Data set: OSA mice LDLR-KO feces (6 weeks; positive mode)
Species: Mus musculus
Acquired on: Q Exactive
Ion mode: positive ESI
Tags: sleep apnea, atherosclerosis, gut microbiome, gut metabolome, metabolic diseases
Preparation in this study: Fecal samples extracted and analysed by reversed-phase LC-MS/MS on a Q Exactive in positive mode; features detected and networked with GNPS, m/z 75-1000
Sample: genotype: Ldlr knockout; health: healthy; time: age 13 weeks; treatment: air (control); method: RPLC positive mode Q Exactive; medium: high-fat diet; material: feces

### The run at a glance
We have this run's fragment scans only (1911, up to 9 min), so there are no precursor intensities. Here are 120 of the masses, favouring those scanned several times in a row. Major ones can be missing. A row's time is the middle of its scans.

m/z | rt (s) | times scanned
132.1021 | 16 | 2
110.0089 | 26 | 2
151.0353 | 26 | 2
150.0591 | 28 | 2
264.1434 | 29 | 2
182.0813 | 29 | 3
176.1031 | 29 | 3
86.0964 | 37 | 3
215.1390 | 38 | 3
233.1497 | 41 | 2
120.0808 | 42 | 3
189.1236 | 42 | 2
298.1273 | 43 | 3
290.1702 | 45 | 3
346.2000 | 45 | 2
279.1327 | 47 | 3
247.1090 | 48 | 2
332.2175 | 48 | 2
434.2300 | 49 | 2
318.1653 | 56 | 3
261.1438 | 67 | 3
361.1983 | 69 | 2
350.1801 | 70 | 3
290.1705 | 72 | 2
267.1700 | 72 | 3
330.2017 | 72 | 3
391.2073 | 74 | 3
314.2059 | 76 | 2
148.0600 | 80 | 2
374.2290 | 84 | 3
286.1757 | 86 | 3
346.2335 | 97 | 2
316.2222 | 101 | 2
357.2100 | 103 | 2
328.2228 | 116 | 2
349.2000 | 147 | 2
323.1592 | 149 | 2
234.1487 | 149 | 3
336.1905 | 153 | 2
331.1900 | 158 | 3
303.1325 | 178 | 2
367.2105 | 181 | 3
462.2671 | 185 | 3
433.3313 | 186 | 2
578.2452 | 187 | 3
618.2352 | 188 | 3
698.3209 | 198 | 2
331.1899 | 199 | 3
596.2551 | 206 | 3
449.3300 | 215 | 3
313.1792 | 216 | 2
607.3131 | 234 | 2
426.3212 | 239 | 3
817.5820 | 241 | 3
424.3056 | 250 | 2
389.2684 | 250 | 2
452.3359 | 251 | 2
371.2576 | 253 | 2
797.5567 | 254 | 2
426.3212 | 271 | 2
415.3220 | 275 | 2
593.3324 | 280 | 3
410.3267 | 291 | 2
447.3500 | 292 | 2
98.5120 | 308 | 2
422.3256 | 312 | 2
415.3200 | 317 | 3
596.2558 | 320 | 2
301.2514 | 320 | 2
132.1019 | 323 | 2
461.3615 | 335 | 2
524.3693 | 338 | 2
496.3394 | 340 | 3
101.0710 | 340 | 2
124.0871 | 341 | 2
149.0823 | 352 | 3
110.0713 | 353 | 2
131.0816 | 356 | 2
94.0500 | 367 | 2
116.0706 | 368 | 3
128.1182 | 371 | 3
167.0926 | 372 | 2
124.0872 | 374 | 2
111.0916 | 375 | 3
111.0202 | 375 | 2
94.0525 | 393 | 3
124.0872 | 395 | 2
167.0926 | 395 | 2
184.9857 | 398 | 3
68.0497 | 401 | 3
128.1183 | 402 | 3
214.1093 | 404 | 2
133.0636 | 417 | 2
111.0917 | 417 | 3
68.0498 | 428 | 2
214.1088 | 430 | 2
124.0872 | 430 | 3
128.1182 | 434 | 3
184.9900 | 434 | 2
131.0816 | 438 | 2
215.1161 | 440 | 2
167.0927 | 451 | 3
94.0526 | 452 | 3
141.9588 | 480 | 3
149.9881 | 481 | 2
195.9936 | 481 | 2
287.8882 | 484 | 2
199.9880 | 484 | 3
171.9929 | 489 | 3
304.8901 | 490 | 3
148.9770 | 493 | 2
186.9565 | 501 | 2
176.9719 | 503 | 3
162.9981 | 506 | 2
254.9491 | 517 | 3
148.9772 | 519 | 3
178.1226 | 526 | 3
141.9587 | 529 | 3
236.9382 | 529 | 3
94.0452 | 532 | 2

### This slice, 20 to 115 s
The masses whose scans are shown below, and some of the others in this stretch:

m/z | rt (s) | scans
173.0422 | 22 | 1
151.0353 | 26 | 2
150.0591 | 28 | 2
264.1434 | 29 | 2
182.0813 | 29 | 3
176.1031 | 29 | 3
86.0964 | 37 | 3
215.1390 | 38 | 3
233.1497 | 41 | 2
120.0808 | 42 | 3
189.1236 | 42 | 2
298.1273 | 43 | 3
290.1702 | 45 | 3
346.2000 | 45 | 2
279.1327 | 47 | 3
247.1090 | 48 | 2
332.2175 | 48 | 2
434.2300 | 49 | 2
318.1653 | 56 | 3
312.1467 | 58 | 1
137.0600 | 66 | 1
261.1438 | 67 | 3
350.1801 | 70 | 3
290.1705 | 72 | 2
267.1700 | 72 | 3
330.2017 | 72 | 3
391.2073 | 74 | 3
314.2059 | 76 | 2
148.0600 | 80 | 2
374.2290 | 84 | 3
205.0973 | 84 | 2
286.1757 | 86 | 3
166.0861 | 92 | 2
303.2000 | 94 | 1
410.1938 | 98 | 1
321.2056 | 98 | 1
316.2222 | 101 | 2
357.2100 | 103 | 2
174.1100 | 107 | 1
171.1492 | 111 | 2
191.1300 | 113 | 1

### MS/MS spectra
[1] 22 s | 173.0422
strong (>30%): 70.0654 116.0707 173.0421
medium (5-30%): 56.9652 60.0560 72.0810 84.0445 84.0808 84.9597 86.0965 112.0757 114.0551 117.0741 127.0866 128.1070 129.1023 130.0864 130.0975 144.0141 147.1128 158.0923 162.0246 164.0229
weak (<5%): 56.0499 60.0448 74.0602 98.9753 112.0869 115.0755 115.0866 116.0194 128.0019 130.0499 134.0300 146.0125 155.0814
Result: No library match. No formula scored well.

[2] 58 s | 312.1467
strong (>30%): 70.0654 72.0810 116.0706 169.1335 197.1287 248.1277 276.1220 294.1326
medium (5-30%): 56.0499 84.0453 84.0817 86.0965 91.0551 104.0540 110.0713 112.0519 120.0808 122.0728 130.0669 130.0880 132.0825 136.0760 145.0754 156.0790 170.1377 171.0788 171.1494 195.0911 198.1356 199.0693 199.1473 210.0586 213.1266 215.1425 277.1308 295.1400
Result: Best ion formula, uncertain: C15H22NO6+.
Fragment ions: m/z 294.1326 C15H20NO5+ (loss of H2O); m/z 276.1220 C15H18NO4+ (loss of 2 H2O); m/z 248.1277 C14H18NO3+ (loss of CH2O2 + H2O); m/z 136.0760 C8H10NO+; m/z 120.0808 C8H10N+; m/z 116.0706 C5H10NO2+; m/z 91.0551 C7H7+; m/z 86.0965 C5H12N+; m/z 84.0817 C5H10N+; m/z 84.0453 C4H6NO+; m/z 72.0810 C4H10N+; m/z 70.0654 C4H8N+; m/z 56.0499 C3H6N+

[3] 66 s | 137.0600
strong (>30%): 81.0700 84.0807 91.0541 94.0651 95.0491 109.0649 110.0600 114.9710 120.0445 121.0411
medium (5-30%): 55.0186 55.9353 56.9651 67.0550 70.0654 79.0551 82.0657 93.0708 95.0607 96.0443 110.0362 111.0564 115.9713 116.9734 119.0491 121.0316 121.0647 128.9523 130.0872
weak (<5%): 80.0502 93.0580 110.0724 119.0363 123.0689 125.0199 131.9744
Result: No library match. No formula scored well. Neutral losses: CO to 109.0649, C2H2O to 95.0491, CO2 to 93.0708, CH2O2 to 91.0541. By mass alone: 95.0607 C5H7N2+, 93.0708 C7H9+, 91.0541 C7H7+, 81.0700 C6H9+, 79.0551 C6H7+, 67.0550 C5H7+, 55.0186 C3H3O+.

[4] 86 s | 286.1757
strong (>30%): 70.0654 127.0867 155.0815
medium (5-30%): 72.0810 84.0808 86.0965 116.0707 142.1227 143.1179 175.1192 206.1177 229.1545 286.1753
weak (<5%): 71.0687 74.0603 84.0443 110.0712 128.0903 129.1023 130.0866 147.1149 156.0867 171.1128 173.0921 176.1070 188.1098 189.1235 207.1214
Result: Likely formula C13H23N3O4 ([M+H]+, ion C13H24N3O4+).
Fragment ions: m/z 286.1753 C13H24N3O4+ (precursor); m/z 229.1545 C11H21N2O3+ (loss of C2H3NO); m/z 206.1177 C12H16NO2+; m/z 176.1070 C11H14NO+; m/z 173.0921 C7H13N2O3+; m/z 171.1128 C8H15N2O2+; m/z 155.0815 C7H11N2O2+; m/z 143.1179 C7H15N2O+; m/z 142.1227 C8H16NO+; m/z 129.1023 C6H13N2O+; m/z 127.0867 C6H11N2O+; m/z 116.0707 C5H10NO2+; m/z 86.0965 C5H12N+; m/z 84.0808 C5H10N+; m/z 72.0810 C4H10N+; m/z 70.0654 C4H8N+
Chance of each structure for C13H23N3O4 [M+H]+: Gly-Pro-Ile, CCC(C)C(NC(=O)C1CCCN1C(=O)CN)C(=O)O: 15%; Gly-Pro-Leu, CC(C)CC(NC(=O)C1CCCN1C(=O)CN)C(=O)O: 10%; not listed: 75%

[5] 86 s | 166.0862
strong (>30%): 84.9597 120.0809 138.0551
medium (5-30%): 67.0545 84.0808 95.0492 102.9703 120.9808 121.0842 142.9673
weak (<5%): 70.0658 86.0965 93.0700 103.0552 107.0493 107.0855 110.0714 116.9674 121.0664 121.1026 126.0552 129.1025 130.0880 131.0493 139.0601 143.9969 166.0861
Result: The ion is C9H12NO2+. Possibly formed in the source.
Fragment ions: m/z 166.0861 C9H12NO2+ (precursor); m/z 138.0551 C7H8NO2+ (loss of C2H4); m/z 120.0809 C8H10N+ (loss of CH2O2); m/z 95.0492 C6H7O+ (loss of C3H5NO); m/z 84.0808 C5H10N+ (loss of C4H2O2); m/z 67.0545 C5H7+ (loss of C4H5NO2)

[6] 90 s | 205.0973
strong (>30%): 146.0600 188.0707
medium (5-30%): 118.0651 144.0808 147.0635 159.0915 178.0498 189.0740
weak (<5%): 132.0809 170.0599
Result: C11H12N2O2, seen as [M+H]+. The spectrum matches Tryptophan, NC(Cc1c[nH]c2ccccc12)C(=O)O (MSI level 2). Could also be O=C(O)CNCc1c[nH]c2ccccc12. Belongs to Indoles and derivatives.
Fragment ions: m/z 188.0707 C11H10NO2+ (loss of NH3); m/z 170.0599 C11H8NO+ (loss of H2O + NH3); m/z 159.0915 C10H11N2+ (loss of CH2O2); m/z 146.0600 C9H8NO+ (loss of C2H5NO); m/z 144.0808 C10H10N+ (loss of CH3NO2); m/z 132.0809 C9H10N+ (loss of C2H3NO2); m/z 118.0651 C8H8N+ (loss of C3H5NO2)

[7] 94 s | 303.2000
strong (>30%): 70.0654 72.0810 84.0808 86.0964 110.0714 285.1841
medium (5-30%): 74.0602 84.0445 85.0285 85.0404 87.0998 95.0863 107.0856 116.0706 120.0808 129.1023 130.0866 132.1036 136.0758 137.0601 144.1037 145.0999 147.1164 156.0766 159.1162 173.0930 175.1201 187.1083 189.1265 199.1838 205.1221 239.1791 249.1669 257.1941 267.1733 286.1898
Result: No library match. No formula scored well. By mass alone: 95.0863 C7H11+, 86.0964 C5H12N+, 85.0404 C3H5N2O+, 85.0285 C4H5O2+, 84.0808 C5H10N+, 84.0445 C4H6NO+, 74.0602 C3H8NO+, 72.0810 C4H10N+, 70.0654 C4H8N+.

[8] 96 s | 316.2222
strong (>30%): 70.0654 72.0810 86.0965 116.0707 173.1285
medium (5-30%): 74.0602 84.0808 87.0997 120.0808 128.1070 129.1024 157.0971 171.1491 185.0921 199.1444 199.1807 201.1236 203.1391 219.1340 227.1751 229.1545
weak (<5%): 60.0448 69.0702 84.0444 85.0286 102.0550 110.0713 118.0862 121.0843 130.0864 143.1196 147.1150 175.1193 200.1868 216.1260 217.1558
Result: Likely formula C15H29N3O4 ([M+H]+, ion C15H30N3O4+).
Fragment ions: m/z 229.1545 C11H21N2O3+ (loss of C4H9NO); m/z 227.1751 C12H23N2O2+ (loss of C3H7NO2); m/z 219.1340 C9H19N2O4+ (loss of C6H11N); m/z 203.1391 C9H19N2O3+; m/z 201.1236 C9H17N2O3+; m/z 199.1807 C11H23N2O+; m/z 199.1444 C10H19N2O2+; m/z 185.0921 C8H13N2O3+; m/z 173.1285 C8H17N2O2+; m/z 171.1491 C9H19N2O+; m/z 157.0971 C7H13N2O2+; m/z 129.1024 C6H13N2O+; m/z 128.1070 C7H14NO+; m/z 120.0808 C8H10N+; m/z 116.0707 C5H10NO2+; m/z 86.0965 C5H12N+; m/z 84.0808 C5H10N+; m/z 84.0444 C4H6NO+; m/z 74.0602 C3H8NO+; m/z 72.0810 C4H10N+; m/z 70.0654 C4H8N+; m/z 60.0448 C2H6NO+

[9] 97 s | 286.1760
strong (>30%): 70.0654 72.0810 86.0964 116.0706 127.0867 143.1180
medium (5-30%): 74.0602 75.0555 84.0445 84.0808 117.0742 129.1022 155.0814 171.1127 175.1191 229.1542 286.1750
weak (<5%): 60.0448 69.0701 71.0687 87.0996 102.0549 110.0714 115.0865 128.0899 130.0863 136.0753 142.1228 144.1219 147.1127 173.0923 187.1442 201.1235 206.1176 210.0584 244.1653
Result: Likely formula C13H23N3O4 ([M+H]+, ion C13H24N3O4+). Class: Carboxylic acids and derivatives.
Fragment ions: m/z 286.1750 C13H24N3O4+ (precursor); m/z 229.1542 C11H21N2O3+ (loss of C2H3NO); m/z 206.1176 C12H16NO2+; m/z 171.1127 C8H15N2O2+; m/z 155.0814 C7H11N2O2+; m/z 147.1127 C6H15N2O2+; m/z 143.1180 C7H15N2O+; m/z 142.1228 C8H16NO+; m/z 130.0863 C6H12NO2+; m/z 129.1022 C6H13N2O+; m/z 127.0867 C6H11N2O+; m/z 116.0706 C5H10NO2+; m/z 110.0714 C5H8N3+; m/z 86.0964 C5H12N+; m/z 84.0808 C5H10N+; m/z 84.0445 C4H6NO+; m/z 75.0555 C2H7N2O+; m/z 74.0602 C3H8NO+; m/z 72.0810 C4H10N+; m/z 70.0654 C4H8N+
Chance of each structure for C13H23N3O4 [M+H]+: Ala-Val-Pro, CC(N)C(=O)NC(C(=O)N1CCCC1C(=O)O)C(C)C: 51%; Val-Ala-Pro, CC(NC(=O)C(N)C(C)C)C(=O)N1CCCC1C(=O)O: 4%; CC(C)CC(N)C(=O)NCC(=O)N1CCCC1C(=O)O: 4%; not listed: 41%

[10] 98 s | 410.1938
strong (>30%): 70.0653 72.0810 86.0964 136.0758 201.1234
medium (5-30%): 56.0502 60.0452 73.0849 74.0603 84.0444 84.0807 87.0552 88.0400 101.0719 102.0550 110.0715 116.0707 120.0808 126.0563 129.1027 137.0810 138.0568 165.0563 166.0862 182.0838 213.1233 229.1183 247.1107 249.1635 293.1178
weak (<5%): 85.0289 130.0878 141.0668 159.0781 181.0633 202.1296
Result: Likely formula C19H27N3O7 ([M+H]+, ion C19H28N3O7+). Class: Polypeptides.
Fragment ions: m/z 247.1107 C18H15O+; m/z 229.1183 C10H17N2O4+; m/z 213.1233 C10H17N2O3+; m/z 201.1234 C9H17N2O3+; m/z 182.0838 C12H10N2+•; m/z 166.0862 C9H12NO2+; m/z 141.0668 C6H9N2O2+; m/z 136.0758 C8H10NO+; m/z 129.1027 C6H13N2O+; m/z 120.0808 C8H10N+; m/z 116.0707 C5H10NO2+; m/z 110.0715 C5H8N3+; m/z 102.0550 C4H8NO2+; m/z 101.0719 C4H9N2O+; m/z 88.0400 C3H6NO2+; m/z 87.0552 C3H7N2O+; m/z 86.0964 C5H12N+; m/z 85.0289 C4H5O2+; m/z 84.0807 C5H10N+; m/z 84.0444 C4H6NO+; m/z 74.0603 C3H8NO+; m/z 72.0810 C4H10N+; m/z 70.0653 C4H8N+; m/z 60.0452 C2H6NO+; m/z 56.0502 C3H6N+
Chance of each structure for C19H27N3O7 [M+H]+: Val-Glu-Tyr, CC(C)C(N)C(=O)NC(CCC(=O)O)C(=O)NC(Cc1ccc(O)cc1)C(=O)O: 48%; Glu-Val-Tyr, CC(C)C(NC(=O)C(N)CCC(=O)O)C(=O)NC(Cc1ccc(O)cc1)C(=O)O: 8%; not listed: 44%

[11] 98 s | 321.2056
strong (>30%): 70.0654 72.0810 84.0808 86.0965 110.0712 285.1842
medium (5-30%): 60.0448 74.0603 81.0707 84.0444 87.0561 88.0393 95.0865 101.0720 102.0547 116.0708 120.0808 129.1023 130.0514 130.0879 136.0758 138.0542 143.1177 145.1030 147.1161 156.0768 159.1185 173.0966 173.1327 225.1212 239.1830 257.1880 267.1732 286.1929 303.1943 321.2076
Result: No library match. No formula scored well. Neutral losses: H2O to 303.1943, 2 H2O to 285.1842, 3 H2O to 267.1732. By mass alone: 173.1327 C13H17+, 120.0808 C8H10N+, 116.0708 C5H10NO2+, 102.0547 C4H8NO2+, 101.0720 C4H9N2O+, 95.0865 C7H11+, 88.0393 C3H6NO2+, 87.0561 C3H7N2O+, 86.0965 C5H12N+, 84.0808 C5H10N+, 84.0444 C4H6NO+, 81.0707 C6H9+, 74.0603 C3H8NO+, 72.0810 C4H10N+, 70.0654 C4H8N+, 60.0448 C2H6NO+.

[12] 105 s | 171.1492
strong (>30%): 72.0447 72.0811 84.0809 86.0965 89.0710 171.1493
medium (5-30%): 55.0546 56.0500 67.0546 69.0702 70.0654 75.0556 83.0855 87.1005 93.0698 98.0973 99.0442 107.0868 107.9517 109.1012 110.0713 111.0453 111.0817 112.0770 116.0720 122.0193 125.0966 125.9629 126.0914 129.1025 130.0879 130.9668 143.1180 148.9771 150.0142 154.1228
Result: Best ion formula, uncertain: C9H19N2O+.
Fragment ions: m/z 171.1493 C9H19N2O+ (precursor); m/z 154.1228 C9H16NO+ (loss of NH3); m/z 143.1180 C7H15N2O+ (loss of C2H4); m/z 129.1025 C6H13N2O+ (loss of C3H6); m/z 126.0914 C7H12NO+ (loss of C2H7N); m/z 125.0966 C8H13O+ (loss of CH6N2); m/z 109.1012 C8H13+ (loss of CH6N2O); m/z 98.0973 C6H12N+ (loss of C3H7NO); m/z 93.0698 C7H9+; m/z 89.0710 C3H9N2O+ (loss of C6H10); m/z 86.0965 C5H12N+ (loss of C4H7NO); m/z 84.0809 C5H10N+ (loss of C4H9NO); m/z 83.0855 C6H11+ (loss of C3H8N2O); m/z 75.0556 C2H7N2O+ (loss of C7H12); m/z 72.0811 C4H10N+ (loss of C5H9NO); m/z 72.0447 C3H6NO+ (loss of C6H13N); m/z 70.0654 C4H8N+; m/z 69.0702 C5H9+; m/z 67.0546 C5H7+; m/z 56.0500 C3H6N+; m/z 55.0546 C4H7+

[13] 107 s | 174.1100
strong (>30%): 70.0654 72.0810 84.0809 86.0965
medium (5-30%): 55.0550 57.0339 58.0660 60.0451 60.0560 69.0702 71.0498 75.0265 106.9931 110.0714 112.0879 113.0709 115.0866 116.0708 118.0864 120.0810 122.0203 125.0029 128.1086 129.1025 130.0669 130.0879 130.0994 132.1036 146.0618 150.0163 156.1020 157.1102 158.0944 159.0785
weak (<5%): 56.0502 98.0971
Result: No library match. No formula scored well. By mass alone: 118.0864 C5H12NO2+, 116.0708 C5H10NO2+, 115.0866 C5H11N2O+, 113.0709 C5H9N2O+.

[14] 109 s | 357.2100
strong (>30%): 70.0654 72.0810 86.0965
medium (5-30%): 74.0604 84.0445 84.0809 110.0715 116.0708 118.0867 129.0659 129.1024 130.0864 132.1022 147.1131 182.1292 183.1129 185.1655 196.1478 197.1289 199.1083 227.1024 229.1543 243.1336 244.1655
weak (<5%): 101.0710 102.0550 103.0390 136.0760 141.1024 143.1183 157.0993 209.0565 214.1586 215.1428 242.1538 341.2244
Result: Likely formula C16H28N4O5 ([M+H]+, ion C16H29N4O5+). Class: Carboxylic acids and derivatives.
Fragment ions: m/z 244.1655 C11H22N3O3+; m/z 243.1336 C11H19N2O4+; m/z 229.1543 C11H21N2O3+; m/z 227.1024 C10H15N2O4+; m/z 214.1586 C15H20N+; m/z 199.1083 C9H15N2O3+; m/z 197.1289 C10H17N2O2+; m/z 185.1655 C10H21N2O+; m/z 183.1129 C9H15N2O2+; m/z 182.1292 C9H16N3O+; m/z 147.1131 C6H15N2O2+; m/z 143.1183 C7H15N2O+; m/z 132.1022 C6H14NO2+; m/z 130.0864 C6H12NO2+; m/z 129.1024 C6H13N2O+; m/z 129.0659 C5H9N2O2+; m/z 118.0867 C5H12NO2+; m/z 116.0708 C5H10NO2+; m/z 110.0715 C5H8N3+; m/z 103.0390 C4H7O3+; m/z 102.0550 C4H8NO2+; m/z 101.0710 C4H9N2O+; m/z 86.0965 C5H12N+; m/z 84.0809 C5H10N+; m/z 84.0445 C4H6NO+; m/z 74.0604 C3H8NO+; m/z 72.0810 C4H10N+; m/z 70.0654 C4H8N+
Chance of each structure for C16H28N4O5 [M+H]+: Gln-Leu-Pro, CC(C)CC(NC(=O)C(N)CCC(N)=O)C(=O)N1CCCC1C(=O)O: 12%; Gln-Ile-Pro, CCC(C)C(NC(=O)C(N)CCC(N)=O)C(=O)N1CCCC1C(=O)O: 8%; not listed: 80%

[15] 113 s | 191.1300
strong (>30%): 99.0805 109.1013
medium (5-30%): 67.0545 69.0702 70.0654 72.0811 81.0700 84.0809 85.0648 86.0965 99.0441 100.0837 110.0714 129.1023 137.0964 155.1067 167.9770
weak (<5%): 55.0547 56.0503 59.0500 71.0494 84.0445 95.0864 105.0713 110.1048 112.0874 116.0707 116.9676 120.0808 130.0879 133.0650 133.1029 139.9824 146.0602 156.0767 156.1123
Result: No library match. No formula scored well. By mass alone: 86.0965 C5H12N+, 84.0809 C5H10N+, 72.0811 C4H10N+, 70.0654 C4H8N+, 69.0702 C5H9+.

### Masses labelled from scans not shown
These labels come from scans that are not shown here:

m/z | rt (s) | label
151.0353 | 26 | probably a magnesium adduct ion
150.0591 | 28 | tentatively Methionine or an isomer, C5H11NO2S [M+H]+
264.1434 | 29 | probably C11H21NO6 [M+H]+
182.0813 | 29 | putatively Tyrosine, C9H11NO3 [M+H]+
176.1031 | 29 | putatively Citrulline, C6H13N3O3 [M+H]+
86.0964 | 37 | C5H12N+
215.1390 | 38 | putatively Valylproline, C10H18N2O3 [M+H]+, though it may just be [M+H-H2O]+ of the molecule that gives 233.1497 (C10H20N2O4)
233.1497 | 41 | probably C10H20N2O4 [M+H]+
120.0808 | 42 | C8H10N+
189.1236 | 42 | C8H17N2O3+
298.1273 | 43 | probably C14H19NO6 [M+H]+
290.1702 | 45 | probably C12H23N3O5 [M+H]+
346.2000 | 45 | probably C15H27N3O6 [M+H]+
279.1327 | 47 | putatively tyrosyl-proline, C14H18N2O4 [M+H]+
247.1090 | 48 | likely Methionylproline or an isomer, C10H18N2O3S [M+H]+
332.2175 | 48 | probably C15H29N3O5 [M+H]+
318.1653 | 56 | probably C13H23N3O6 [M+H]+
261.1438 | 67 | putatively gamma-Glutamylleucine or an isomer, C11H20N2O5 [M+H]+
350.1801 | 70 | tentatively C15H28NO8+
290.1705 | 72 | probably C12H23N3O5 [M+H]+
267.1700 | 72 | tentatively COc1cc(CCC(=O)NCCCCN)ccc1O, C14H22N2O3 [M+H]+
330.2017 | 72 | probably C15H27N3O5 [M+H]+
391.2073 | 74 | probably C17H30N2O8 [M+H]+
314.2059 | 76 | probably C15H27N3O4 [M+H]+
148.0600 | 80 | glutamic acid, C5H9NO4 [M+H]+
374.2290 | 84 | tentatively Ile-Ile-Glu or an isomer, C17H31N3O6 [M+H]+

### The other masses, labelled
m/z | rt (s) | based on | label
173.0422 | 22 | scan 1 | unknown
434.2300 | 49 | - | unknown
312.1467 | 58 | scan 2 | tentatively C15H22NO6+
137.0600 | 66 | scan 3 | unknown
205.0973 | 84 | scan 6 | putatively Tryptophan or an isomer, C11H12N2O2 [M+H]+
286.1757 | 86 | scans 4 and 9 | probably C13H23N3O4 [M+H]+
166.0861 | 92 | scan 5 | C9H12NO2+
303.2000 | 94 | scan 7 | unknown
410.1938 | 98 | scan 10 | probably C19H27N3O7 [M+H]+
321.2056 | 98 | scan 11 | unknown
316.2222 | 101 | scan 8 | probably C15H29N3O4 [M+H]+
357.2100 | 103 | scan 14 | probably C16H28N4O5 [M+H]+
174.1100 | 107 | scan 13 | unknown
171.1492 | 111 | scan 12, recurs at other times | tentatively C9H19N2O+ (perhaps background, or a peak's tail)
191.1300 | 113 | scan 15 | unknown